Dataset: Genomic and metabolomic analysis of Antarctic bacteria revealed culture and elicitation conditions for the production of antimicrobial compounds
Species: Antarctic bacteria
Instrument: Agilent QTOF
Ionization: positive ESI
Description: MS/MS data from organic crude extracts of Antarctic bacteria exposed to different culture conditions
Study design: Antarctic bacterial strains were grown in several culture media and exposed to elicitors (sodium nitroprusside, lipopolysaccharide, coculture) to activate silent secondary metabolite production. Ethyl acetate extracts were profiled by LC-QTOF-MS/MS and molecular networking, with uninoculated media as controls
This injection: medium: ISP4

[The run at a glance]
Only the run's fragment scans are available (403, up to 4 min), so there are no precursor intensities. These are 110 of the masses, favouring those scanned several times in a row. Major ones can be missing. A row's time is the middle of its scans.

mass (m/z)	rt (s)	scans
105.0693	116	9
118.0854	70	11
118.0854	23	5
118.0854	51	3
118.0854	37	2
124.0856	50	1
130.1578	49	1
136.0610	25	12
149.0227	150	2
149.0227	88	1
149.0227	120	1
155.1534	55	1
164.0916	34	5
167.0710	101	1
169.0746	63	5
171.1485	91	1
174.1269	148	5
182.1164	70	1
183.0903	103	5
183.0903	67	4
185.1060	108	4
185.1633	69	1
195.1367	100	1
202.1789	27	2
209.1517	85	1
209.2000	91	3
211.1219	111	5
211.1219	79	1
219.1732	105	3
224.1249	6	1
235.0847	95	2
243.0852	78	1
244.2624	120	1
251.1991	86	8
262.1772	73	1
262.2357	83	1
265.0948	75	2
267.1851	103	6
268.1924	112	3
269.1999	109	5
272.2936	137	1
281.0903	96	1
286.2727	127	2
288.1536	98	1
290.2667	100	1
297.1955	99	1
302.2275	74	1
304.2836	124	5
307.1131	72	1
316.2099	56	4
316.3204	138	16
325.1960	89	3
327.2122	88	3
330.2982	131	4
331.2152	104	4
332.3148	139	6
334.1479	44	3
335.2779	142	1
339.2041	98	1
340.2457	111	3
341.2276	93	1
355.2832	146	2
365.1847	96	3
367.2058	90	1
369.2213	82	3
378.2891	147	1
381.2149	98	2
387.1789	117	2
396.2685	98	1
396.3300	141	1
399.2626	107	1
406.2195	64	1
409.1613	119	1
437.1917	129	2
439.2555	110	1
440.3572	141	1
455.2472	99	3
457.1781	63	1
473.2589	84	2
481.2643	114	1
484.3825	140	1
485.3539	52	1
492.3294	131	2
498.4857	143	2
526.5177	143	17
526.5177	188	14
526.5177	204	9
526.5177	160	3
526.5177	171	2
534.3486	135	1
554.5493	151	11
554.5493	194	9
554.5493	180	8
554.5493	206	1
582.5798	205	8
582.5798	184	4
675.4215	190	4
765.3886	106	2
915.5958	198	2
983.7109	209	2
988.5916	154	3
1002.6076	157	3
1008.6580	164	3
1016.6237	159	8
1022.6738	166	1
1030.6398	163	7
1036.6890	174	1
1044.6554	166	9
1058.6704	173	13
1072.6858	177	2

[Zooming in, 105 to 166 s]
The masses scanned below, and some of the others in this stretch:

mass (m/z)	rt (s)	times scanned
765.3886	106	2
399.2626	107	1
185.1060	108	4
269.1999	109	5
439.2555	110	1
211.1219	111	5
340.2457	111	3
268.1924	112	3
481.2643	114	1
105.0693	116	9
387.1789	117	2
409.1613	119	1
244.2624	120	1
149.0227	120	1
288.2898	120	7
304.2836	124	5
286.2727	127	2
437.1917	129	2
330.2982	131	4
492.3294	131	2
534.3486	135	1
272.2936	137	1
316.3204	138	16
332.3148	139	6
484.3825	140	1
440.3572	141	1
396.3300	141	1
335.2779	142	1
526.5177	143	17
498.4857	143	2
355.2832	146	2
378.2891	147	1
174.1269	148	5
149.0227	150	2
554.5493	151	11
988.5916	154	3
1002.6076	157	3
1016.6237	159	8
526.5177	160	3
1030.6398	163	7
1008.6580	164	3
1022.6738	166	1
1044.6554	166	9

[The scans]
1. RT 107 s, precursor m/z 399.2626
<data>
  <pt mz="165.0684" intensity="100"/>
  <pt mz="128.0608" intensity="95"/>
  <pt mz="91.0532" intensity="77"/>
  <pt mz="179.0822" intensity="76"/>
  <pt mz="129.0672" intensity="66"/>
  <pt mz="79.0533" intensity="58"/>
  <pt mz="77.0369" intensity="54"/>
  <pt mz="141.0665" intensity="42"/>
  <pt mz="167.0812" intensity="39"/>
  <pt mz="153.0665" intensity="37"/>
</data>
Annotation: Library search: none. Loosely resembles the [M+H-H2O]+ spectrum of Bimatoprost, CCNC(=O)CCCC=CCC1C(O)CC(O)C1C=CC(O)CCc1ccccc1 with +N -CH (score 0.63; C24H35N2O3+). Ranked ion formulas (unconfirmed): C24H35N2O3+, score 0.38.

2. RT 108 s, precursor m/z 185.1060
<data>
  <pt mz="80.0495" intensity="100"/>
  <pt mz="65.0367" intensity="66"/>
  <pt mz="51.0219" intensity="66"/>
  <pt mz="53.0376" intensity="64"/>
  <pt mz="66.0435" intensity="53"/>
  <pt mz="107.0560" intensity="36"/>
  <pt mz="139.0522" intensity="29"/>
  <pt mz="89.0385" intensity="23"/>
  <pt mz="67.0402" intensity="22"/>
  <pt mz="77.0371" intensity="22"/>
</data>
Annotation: C12H13N2+; most likely C12H12N2 as [M+H]+. No structure assigned. Estimated probability 0.96.
Peak assignments: m/z 139.0522 C11H7+; m/z 89.0385 C7H5+; m/z 80.0495 C5H6N+; m/z 77.0371 C6H5+; m/z 65.0367 C5H5+; m/z 53.0376 C4H5+; m/z 51.0219 C4H3+

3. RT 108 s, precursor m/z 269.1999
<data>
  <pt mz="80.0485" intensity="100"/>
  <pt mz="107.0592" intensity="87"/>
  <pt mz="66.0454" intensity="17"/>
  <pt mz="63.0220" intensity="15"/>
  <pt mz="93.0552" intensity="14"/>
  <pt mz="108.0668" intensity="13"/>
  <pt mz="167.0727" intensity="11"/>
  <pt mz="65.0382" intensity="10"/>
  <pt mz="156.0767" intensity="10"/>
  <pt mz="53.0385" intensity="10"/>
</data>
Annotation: Likely 6PPD, CC(C)CC(C)Nc1ccc(Nc2ccccc2)cc1 (C18H24N2, [M+H]+). Estimated probability 0.87.
Candidates for C18H24N2 [M+H]+, with the chance of each: 6PPD, CC(C)CC(C)Nc1ccc(Nc2ccccc2)cc1, p=87%; 4-N-hexan-2-yl-1-N-phenylbenzene-1,4-diamine, CCCCC(C)Nc1ccc(Nc2ccccc2)cc1, p=4%; something else, p=9%
Peak assignments: m/z 107.0592 C6H7N2+; m/z 80.0485 C5H6N+; m/z 65.0382 C5H5+; m/z 63.0220 C5H3+; m/z 53.0385 C4H5+

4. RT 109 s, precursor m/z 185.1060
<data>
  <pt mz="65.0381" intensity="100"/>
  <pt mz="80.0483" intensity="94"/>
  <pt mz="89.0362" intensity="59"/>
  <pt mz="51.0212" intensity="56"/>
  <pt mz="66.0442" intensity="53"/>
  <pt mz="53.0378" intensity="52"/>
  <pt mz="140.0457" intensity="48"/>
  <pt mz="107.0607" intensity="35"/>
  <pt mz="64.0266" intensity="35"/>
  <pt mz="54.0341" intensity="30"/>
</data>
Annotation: C12H13N2+; most likely C12H12N2 as [M+H]+. No structure assigned. Estimated probability 0.98.
Peak assignments: m/z 107.0607 C6H7N2+; m/z 80.0483 C5H6N+; m/z 65.0381 C5H5+; m/z 54.0341 C3H4N+; m/z 53.0378 C4H5+; m/z 51.0212 C4H3+

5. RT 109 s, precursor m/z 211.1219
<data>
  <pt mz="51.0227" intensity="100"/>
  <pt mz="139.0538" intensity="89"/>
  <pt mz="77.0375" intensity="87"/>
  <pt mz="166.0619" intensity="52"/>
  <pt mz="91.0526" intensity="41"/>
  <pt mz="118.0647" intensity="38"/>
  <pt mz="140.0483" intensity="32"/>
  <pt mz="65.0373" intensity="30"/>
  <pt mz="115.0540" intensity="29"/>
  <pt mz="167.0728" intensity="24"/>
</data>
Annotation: C14H15N2+; most likely C14H14N2 as [M+H]+. No structure assigned. Estimated probability 0.86.
Candidates for C14H14N2 [M+H]+, with the chance of each: N,N-diphenylaziridin-1-amine, c1ccc(N(c2ccccc2)N2CC2)cc1, p=7%; 2-ethenyl-1,1-diphenylhydrazine, C=CNN(c1ccccc1)c1ccccc1, p=5%; something else, p=88%
Peak assignments: m/z 140.0483 C10H6N+; m/z 139.0538 C11H7+; m/z 118.0647 C8H8N+; m/z 115.0540 C9H7+; m/z 91.0526 C7H7+; m/z 77.0375 C6H5+; m/z 65.0373 C5H5+; m/z 51.0227 C4H3+

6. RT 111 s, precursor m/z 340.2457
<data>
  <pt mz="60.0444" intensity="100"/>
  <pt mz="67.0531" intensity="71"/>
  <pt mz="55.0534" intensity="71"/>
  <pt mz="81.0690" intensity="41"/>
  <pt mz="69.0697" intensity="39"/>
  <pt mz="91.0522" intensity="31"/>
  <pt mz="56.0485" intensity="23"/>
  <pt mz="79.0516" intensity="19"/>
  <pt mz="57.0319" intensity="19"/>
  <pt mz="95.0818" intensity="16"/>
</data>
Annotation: C19H34NO4+; most likely C19H33NO4 as [M+H]+. No structure assigned. Estimated probability 0.74.
Peak assignments: m/z 81.0690 C6H9+; m/z 69.0697 C5H9+; m/z 67.0531 C5H7+; m/z 60.0444 C2H6NO+; m/z 57.0319 C3H5O+; m/z 56.0485 C3H6N+; m/z 55.0534 C4H7+

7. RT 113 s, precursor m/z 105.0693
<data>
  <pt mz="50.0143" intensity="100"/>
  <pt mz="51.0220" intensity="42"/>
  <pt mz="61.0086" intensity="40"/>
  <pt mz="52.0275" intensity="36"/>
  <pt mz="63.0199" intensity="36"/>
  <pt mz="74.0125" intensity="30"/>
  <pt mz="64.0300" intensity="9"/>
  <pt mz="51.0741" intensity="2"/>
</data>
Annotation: Composition C8H9+; not identified further. Estimated probability 1.00.
Peak assignments: m/z 51.0220 C4H3+

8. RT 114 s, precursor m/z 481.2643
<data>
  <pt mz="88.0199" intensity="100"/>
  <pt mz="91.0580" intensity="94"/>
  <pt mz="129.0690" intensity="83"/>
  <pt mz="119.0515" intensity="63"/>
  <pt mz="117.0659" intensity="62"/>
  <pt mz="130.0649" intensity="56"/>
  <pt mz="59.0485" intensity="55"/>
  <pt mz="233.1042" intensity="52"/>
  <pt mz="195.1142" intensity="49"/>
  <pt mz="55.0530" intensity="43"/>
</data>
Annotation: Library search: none. Formula: undetermined. Low-mass fragments fit 130.0649 C9H8N+, 59.0485 C3H7O+, 55.0530 C4H7+. Commonly read as 130.0649 (indole methylene), though other structures fit.

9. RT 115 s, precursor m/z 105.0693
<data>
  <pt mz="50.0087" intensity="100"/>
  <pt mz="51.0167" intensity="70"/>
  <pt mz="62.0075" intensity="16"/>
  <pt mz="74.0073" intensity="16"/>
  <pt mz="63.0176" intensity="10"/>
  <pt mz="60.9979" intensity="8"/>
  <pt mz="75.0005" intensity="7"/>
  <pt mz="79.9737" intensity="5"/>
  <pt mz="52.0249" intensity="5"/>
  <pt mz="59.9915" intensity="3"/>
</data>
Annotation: Composition C8H9+; not identified further. Some main peaks are unassigned, so the spectrum may be mixed.

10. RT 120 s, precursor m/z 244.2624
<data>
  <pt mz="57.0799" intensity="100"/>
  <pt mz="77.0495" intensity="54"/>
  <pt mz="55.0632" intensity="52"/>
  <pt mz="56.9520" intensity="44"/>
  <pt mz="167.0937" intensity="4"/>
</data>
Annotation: Ion formula probably C15H34NO+. Some main peaks are unassigned, so the spectrum may be mixed.

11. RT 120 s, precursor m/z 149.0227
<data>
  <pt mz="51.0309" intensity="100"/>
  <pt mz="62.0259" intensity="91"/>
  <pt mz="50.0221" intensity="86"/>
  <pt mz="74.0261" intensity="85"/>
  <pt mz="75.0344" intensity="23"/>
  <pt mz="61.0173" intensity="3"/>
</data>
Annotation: Ion formula probably C8H5O3+. A better scan would help confirm this. Some main peaks are unassigned, so the spectrum may be mixed.

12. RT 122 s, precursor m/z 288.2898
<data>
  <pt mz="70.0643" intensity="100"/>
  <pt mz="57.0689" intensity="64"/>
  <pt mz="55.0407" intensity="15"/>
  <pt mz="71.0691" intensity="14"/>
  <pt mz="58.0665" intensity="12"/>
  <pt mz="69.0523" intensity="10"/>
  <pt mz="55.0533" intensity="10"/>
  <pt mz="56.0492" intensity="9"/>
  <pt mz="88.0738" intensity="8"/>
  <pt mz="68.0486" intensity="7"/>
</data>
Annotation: Ion formula probably C17H38NO2+. Estimated probability 0.78.
Candidates for C17H34O2 [M+NH4]+, with the chance of each: Isopropyl myristate, CCCCCCCCCCCCCC(=O)OC(C)C, p=14%; 7-Methyloctyl octanoate, CCCCCCCC(=O)OCCCCCCC(C)C, p=6%; Nonyl octanoate, CCCCCCCCCOC(=O)CCCCCCC, p=5%; octyl 7-methyloctanoate, CCCCCCCCOC(=O)CCCCCC(C)C, p=5%; something else, p=70%
Peak assignments: m/z 88.0738 C4H10NO+; m/z 70.0643 C4H8N+; m/z 68.0486 C4H6N+; m/z 58.0665 C3H8N+; m/z 57.0689 C4H9+; m/z 56.0492 C3H6N+; m/z 55.0533 C4H7+

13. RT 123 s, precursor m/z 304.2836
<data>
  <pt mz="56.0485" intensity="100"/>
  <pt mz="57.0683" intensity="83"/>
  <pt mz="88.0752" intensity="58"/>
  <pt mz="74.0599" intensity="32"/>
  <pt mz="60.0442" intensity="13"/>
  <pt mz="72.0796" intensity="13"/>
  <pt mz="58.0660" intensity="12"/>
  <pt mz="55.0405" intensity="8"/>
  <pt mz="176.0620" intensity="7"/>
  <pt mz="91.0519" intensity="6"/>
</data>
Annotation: C17H38NO3+; most likely C17H37NO3 as [M+H]+. No structure assigned. Estimated probability 0.76.
Candidates for C17H37NO3 [M+H]+, with the chance of each: N,N-bis(2-hydroxyethyl)tridecan-1-amine oxide, CCCCCCCCCCCCC[N+]([O-])(CCO)CCO, p=12%; CCCCCCCCCCCC[N+]([O-])(CCO)CCCO (in silico), p=3%; something else, p=85%
Peak assignments: m/z 88.0752 C4H10NO+; m/z 74.0599 C3H8NO+; m/z 72.0796 C4H10N+; m/z 60.0442 C2H6NO+; m/z 58.0660 C3H8N+; m/z 57.0683 C4H9+; m/z 56.0485 C3H6N+

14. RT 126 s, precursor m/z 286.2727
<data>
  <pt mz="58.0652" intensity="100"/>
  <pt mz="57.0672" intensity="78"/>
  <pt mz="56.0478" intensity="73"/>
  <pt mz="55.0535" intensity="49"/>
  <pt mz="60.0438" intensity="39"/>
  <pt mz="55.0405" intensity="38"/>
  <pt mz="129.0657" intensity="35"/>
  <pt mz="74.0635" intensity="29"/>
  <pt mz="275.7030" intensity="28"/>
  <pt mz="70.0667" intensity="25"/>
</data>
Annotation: C17H36NO2+; most likely C17H35NO2 as [M+H]+. No structure assigned. Estimated probability 0.72.
Peak assignments: m/z 60.0438 C2H6NO+; m/z 58.0652 C3H8N+; m/z 56.0478 C3H6N+; m/z 55.0535 C4H7+

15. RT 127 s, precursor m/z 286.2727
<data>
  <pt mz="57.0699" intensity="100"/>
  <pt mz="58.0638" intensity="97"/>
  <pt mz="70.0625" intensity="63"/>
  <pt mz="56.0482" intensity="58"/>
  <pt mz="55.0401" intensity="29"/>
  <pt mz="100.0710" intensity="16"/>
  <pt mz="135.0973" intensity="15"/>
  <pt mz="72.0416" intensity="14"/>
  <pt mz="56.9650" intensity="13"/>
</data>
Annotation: Composition C17H36NO2+; not identified further. Estimated probability 1.00.
Peak assignments: m/z 58.0638 C3H8N+; m/z 57.0699 C4H9+; m/z 56.0482 C3H6N+

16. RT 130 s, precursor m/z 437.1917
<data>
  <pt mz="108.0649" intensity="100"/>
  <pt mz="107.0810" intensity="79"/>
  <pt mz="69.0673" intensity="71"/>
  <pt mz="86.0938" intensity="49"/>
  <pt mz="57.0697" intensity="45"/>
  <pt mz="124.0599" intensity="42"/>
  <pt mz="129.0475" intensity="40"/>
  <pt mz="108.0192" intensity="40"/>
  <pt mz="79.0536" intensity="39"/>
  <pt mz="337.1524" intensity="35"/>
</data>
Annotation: Ion formula probably C24H30NaO6+. A better scan would help confirm this. Some main peaks are unassigned, so the spectrum may be mixed.

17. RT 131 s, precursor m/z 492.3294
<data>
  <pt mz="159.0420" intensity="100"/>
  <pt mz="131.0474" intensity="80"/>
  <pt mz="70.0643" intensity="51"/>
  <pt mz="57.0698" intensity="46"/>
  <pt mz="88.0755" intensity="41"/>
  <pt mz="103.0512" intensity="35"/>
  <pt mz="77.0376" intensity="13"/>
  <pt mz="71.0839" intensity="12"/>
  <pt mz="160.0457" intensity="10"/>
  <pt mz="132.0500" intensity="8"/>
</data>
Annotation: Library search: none. Formula: undetermined. Low-mass fragments fit 88.0755 C4H10NO+, 71.0839 C5H11+, 70.0643 C4H8N+, 57.0698 C4H9+. Commonly read as 70.0643 (proline immonium), though other structures fit.

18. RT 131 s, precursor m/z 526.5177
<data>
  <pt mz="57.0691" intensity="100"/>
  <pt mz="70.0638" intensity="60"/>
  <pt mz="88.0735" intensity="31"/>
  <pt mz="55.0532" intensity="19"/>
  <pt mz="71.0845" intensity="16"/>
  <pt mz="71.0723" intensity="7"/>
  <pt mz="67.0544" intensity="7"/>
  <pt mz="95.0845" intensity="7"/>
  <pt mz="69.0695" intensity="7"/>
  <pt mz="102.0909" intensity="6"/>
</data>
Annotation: Composition C33H68NO3+; not identified further. Estimated probability 0.96.
Peak assignments: m/z 95.0845 C7H11+; m/z 71.0845 C5H11+; m/z 69.0695 C5H9+; m/z 67.0544 C5H7+; m/z 57.0691 C4H9+; m/z 55.0532 C4H7+

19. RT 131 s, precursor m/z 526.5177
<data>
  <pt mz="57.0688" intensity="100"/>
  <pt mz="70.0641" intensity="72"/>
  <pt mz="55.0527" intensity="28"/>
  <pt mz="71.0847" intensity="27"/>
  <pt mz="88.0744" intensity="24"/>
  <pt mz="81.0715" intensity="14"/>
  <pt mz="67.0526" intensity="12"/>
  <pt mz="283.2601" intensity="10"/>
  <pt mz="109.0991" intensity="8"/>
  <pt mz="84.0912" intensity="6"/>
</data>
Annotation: Composition C33H68NO3+; not identified further. Estimated probability 0.96.
Peak assignments: m/z 283.2601 C18H35O2+; m/z 71.0847 C5H11+; m/z 67.0526 C5H7+; m/z 57.0688 C4H9+; m/z 55.0527 C4H7+

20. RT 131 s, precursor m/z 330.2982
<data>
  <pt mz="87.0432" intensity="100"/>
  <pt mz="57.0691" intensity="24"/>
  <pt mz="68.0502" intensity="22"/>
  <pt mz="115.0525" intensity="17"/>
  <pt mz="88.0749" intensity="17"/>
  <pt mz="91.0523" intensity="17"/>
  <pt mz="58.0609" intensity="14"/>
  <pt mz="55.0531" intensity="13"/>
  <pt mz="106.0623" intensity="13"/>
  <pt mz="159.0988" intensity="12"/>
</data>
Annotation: Ion formula probably C19H40NO3+. Estimated probability 0.60.
Peak assignments: m/z 91.0523 C7H7+; m/z 88.0749 C4H10NO+; m/z 87.0432 C4H7O2+; m/z 68.0502 C4H6N+; m/z 57.0691 C4H9+; m/z 55.0531 C4H7+

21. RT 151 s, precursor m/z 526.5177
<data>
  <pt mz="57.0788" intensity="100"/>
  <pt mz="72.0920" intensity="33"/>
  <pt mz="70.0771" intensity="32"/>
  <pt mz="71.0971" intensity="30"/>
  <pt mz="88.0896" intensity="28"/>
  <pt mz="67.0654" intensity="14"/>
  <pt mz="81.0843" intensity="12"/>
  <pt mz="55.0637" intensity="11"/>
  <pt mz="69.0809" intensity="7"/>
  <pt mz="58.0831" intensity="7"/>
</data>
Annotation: Composition C33H68NO3+; not identified further. A better scan would help confirm this. Some main peaks are unassigned, so the spectrum may be mixed.

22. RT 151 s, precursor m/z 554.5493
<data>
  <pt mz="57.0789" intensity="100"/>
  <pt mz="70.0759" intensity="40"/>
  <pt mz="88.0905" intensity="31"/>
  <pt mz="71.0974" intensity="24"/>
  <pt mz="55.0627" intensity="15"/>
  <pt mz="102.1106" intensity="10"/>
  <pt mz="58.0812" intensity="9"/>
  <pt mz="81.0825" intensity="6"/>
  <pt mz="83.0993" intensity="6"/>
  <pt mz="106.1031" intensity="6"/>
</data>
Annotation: Ion formula probably C35H72NO3+. A better scan would help confirm this. Some main peaks are unassigned, so the spectrum may be mixed.

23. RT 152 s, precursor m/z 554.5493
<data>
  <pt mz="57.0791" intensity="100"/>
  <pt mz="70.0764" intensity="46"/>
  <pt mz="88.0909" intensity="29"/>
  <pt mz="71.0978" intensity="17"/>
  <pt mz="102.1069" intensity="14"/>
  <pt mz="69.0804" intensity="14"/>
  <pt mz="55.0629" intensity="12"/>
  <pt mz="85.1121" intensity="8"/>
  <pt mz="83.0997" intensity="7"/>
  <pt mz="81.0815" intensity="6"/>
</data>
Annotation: Ion formula probably C35H72NO3+. A better scan would help confirm this. Some main peaks are unassigned, so the spectrum may be mixed.

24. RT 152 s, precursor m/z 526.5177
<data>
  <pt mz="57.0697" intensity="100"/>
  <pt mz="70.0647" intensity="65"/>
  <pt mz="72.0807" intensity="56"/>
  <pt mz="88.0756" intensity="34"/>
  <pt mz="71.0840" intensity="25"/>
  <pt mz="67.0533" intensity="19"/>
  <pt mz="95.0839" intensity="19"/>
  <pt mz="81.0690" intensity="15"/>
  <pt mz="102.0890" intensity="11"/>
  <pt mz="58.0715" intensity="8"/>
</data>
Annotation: Composition C33H68NO3+; not identified further. A better scan would help confirm this. Estimated probability 0.94.
Peak assignments: m/z 95.0839 C7H11+; m/z 81.0690 C6H9+; m/z 71.0840 C5H11+; m/z 67.0533 C5H7+; m/z 57.0697 C4H9+

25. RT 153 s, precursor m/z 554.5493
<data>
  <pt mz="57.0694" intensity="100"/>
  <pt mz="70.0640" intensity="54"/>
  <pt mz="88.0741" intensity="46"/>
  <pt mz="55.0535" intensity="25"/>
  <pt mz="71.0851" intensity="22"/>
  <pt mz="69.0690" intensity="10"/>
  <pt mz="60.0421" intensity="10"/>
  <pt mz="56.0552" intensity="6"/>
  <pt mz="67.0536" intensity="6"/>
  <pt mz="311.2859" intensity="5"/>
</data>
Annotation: Ion formula probably C35H72NO3+. Estimated probability 0.88.
Peak assignments: m/z 71.0851 C5H11+; m/z 69.0690 C5H9+; m/z 67.0536 C5H7+; m/z 57.0694 C4H9+; m/z 55.0535 C4H7+

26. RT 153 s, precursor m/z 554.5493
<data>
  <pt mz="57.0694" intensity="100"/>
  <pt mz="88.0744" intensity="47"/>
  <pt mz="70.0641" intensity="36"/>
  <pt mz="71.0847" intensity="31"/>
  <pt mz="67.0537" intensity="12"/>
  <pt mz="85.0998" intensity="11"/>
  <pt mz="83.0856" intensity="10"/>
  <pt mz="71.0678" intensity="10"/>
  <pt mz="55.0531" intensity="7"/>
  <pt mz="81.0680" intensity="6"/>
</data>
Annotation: Ion formula probably C35H72NO3+. Estimated probability 0.88.
Peak assignments: m/z 85.0998 C6H13+; m/z 83.0856 C6H11+; m/z 81.0680 C6H9+; m/z 71.0847 C5H11+; m/z 67.0537 C5H7+; m/z 57.0694 C4H9+; m/z 55.0531 C4H7+

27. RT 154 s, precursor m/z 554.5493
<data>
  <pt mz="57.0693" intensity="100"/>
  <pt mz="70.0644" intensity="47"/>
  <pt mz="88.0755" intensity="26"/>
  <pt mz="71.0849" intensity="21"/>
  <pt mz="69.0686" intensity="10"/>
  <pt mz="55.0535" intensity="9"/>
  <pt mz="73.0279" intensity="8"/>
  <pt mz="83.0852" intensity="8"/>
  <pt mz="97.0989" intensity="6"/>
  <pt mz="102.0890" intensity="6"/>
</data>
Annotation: Ion formula probably C35H72NO3+. Estimated probability 0.88.
Peak assignments: m/z 83.0852 C6H11+; m/z 73.0279 C3H5O2+; m/z 71.0849 C5H11+; m/z 69.0686 C5H9+; m/z 57.0693 C4H9+; m/z 55.0535 C4H7+

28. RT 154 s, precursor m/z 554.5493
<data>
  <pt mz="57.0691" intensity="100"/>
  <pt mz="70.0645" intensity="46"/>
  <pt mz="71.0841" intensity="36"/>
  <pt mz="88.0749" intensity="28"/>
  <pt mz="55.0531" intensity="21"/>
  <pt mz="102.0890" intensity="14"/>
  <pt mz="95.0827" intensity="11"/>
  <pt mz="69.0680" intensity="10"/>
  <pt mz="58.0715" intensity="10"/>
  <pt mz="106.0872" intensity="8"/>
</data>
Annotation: Ion formula probably C35H72NO3+. Estimated probability 0.88.
Peak assignments: m/z 71.0841 C5H11+; m/z 69.0680 C5H9+; m/z 57.0691 C4H9+; m/z 55.0531 C4H7+

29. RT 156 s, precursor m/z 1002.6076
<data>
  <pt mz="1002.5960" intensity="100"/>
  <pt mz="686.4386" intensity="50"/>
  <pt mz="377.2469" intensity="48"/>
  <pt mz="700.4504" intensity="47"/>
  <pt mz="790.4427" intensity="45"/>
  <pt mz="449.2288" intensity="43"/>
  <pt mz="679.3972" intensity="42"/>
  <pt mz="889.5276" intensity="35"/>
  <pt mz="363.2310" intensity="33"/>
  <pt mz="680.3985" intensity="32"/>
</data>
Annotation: Tentatively CC(C)CCCCCCC1CC(=O)NC(CCC(=O)O)C(=O)NC(CC(C)C)C(=O)NC(CC(C)C)C(=O)NC(C(C)C)C(=O)NC(CC(=O)O)C(=O)NC(CC(C)C)C(=O)NC(C(C)C)C(=O)O1 or a related isomer (C49H85N7O13, [M+Na]+). A better scan would help confirm this. Estimated probability 0.52.

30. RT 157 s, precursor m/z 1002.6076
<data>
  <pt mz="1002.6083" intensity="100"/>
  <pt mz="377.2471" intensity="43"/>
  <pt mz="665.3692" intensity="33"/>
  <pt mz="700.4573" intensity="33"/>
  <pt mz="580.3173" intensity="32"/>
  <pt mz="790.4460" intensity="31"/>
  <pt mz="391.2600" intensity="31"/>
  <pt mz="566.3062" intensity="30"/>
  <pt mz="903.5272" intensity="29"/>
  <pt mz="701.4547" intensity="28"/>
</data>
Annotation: Tentatively CC(C)CCCCCCC1CC(=O)NC(CCC(=O)O)C(=O)NC(CC(C)C)C(=O)NC(CC(C)C)C(=O)NC(C(C)C)C(=O)NC(CC(=O)O)C(=O)NC(CC(C)C)C(=O)NC(C(C)C)C(=O)O1 or a related isomer (C49H85N7O13, [M+Na]+). A better scan would help confirm this. Estimated probability 0.52.

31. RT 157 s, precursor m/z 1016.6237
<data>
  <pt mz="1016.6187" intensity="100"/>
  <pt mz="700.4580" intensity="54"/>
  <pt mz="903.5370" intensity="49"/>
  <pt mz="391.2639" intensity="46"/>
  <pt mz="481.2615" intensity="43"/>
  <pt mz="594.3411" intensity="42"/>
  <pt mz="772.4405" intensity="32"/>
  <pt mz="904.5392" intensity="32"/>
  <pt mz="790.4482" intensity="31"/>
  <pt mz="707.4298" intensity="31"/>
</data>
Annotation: C50H87N7NaO13+; most likely C50H87N7O13 as [M+Na]+. No structure assigned. Estimated probability 0.89. Likely class: Peptidomimetics.

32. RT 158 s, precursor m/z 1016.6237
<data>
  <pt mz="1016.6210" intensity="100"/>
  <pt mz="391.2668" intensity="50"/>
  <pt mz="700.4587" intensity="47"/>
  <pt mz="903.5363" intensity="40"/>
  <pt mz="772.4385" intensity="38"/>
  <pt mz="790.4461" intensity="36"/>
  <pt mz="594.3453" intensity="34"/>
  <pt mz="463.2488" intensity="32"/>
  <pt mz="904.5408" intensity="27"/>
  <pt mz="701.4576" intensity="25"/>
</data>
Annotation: C50H87N7NaO13+; most likely C50H87N7O13 as [M+Na]+. No structure assigned. Estimated probability 0.87. Likely class: Peptidomimetics.

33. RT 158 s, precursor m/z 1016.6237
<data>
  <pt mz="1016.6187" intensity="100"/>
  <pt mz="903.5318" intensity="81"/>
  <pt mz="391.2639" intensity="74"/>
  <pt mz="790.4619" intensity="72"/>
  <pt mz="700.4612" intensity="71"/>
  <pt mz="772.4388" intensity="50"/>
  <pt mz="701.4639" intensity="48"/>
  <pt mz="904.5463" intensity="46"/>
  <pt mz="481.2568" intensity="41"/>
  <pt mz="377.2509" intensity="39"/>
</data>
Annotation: C50H87N7NaO13+; most likely C50H87N7O13 as [M+Na]+. No structure assigned. Estimated probability 0.87.

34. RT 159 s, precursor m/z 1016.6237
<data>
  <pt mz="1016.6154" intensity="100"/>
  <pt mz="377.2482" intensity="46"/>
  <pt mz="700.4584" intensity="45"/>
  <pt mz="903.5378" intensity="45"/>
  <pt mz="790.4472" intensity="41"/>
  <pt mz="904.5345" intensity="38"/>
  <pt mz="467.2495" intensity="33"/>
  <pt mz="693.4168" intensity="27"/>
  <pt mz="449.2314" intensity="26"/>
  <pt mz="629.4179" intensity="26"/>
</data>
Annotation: C50H87N7NaO13+; most likely C50H87N7O13 as [M+Na]+. No structure assigned. Estimated probability 0.85. Likely class: Peptidomimetics. A better scan would help confirm this.

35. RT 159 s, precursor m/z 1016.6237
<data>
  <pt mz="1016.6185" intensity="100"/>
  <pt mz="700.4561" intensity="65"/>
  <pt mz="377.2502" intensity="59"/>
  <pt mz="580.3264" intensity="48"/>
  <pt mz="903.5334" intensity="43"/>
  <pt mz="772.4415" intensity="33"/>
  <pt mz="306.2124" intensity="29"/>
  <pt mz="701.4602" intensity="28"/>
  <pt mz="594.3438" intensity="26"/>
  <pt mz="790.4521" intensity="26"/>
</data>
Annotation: C50H87N7NaO13+; most likely C50H87N7O13 as [M+Na]+. No structure assigned. A better scan would help confirm this. Estimated probability 0.85.

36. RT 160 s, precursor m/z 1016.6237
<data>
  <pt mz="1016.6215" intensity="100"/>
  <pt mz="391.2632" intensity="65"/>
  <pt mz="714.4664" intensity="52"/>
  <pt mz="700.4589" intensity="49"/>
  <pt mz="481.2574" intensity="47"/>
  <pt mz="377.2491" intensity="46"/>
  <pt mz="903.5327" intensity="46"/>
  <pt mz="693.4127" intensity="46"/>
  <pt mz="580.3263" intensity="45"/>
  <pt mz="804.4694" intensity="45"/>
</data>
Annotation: C50H87N7NaO13+; most likely C50H87N7O13 as [M+Na]+. No structure assigned. A better scan would help confirm this. Estimated probability 0.85.

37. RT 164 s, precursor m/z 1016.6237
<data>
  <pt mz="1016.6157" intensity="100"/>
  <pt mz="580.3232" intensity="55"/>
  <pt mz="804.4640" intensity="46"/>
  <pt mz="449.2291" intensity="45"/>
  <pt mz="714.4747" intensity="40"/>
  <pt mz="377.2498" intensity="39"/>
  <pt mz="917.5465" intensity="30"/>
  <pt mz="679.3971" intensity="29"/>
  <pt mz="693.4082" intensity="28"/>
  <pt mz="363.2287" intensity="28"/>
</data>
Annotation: C50H87N7NaO13+; most likely C50H87N7O13 as [M+Na]+. No structure assigned. Estimated probability 0.85. Likely class: Peptidomimetics. A better scan would help confirm this.

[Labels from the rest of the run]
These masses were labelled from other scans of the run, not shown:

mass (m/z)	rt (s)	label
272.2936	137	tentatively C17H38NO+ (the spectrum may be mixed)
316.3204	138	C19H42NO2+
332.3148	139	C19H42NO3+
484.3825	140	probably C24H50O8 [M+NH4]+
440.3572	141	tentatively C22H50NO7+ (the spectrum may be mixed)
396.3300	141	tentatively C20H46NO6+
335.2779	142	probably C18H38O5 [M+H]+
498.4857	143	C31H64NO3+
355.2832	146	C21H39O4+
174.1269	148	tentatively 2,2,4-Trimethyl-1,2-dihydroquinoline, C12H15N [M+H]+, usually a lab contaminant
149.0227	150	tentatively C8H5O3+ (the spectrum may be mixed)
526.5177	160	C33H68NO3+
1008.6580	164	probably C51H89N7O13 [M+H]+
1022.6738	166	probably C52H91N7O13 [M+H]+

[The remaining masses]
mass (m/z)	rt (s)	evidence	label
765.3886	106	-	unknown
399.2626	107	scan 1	unknown
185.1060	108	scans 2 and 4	probably C12H12N2 [M+H]+
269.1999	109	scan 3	likely 6PPD, C18H24N2 [M+H]+, usually a lab contaminant
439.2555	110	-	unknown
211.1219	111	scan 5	probably C14H14N2 [M+H]+
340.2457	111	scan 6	probably C19H33NO4 [M+H]+
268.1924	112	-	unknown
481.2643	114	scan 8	unknown
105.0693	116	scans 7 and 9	C8H9+
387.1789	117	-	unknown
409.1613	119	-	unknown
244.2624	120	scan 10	tentatively C15H34NO+ (the spectrum may be mixed)
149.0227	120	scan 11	tentatively C8H5O3+ (the spectrum may be mixed)
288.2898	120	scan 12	tentatively C17H38NO2+
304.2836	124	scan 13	probably C17H37NO3 [M+H]+
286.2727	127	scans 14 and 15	probably C17H35NO2 [M+H]+
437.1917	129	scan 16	tentatively C24H30NaO6+ (the spectrum may be mixed)
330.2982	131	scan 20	tentatively C19H40NO3+
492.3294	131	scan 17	unknown
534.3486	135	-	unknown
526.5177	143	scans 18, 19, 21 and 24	C33H68NO3+
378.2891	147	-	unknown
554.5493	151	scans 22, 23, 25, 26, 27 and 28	tentatively C35H72NO3+ (the spectrum may be mixed)
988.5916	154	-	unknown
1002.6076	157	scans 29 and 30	tentatively CC(C)CCCCCCC1CC(=O)NC(CCC(=O)O)C(=O)NC(CC(C)C)C(=O)NC(CC(C)C)C(=O)NC(C(C)C)C(=O)NC(CC(=O)O)C(=O)NC(CC(C)C)C(=O)NC(C(C)C)C(=O)O1 or an isomer, C49H85N7O13 [M+Na]+
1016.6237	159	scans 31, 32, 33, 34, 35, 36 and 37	probably C50H87N7O13 [M+Na]+
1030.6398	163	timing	probably [M+Na]+ of the molecule that gives 1008.6580 (C51H89N7O13)
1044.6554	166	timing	probably [M+Na]+ of the molecule that gives 1022.6738 (C52H91N7O13)

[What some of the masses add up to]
- At 164 s, 2 masses probably come from one molecule, C51H89N7O13: 1008.6580 [M+H]+ and 1030.6398 [M+Na]+.
- At 166 s, 2 masses probably come from one molecule, C52H91N7O13: 1022.6738 [M+H]+ and 1044.6554 [M+Na]+.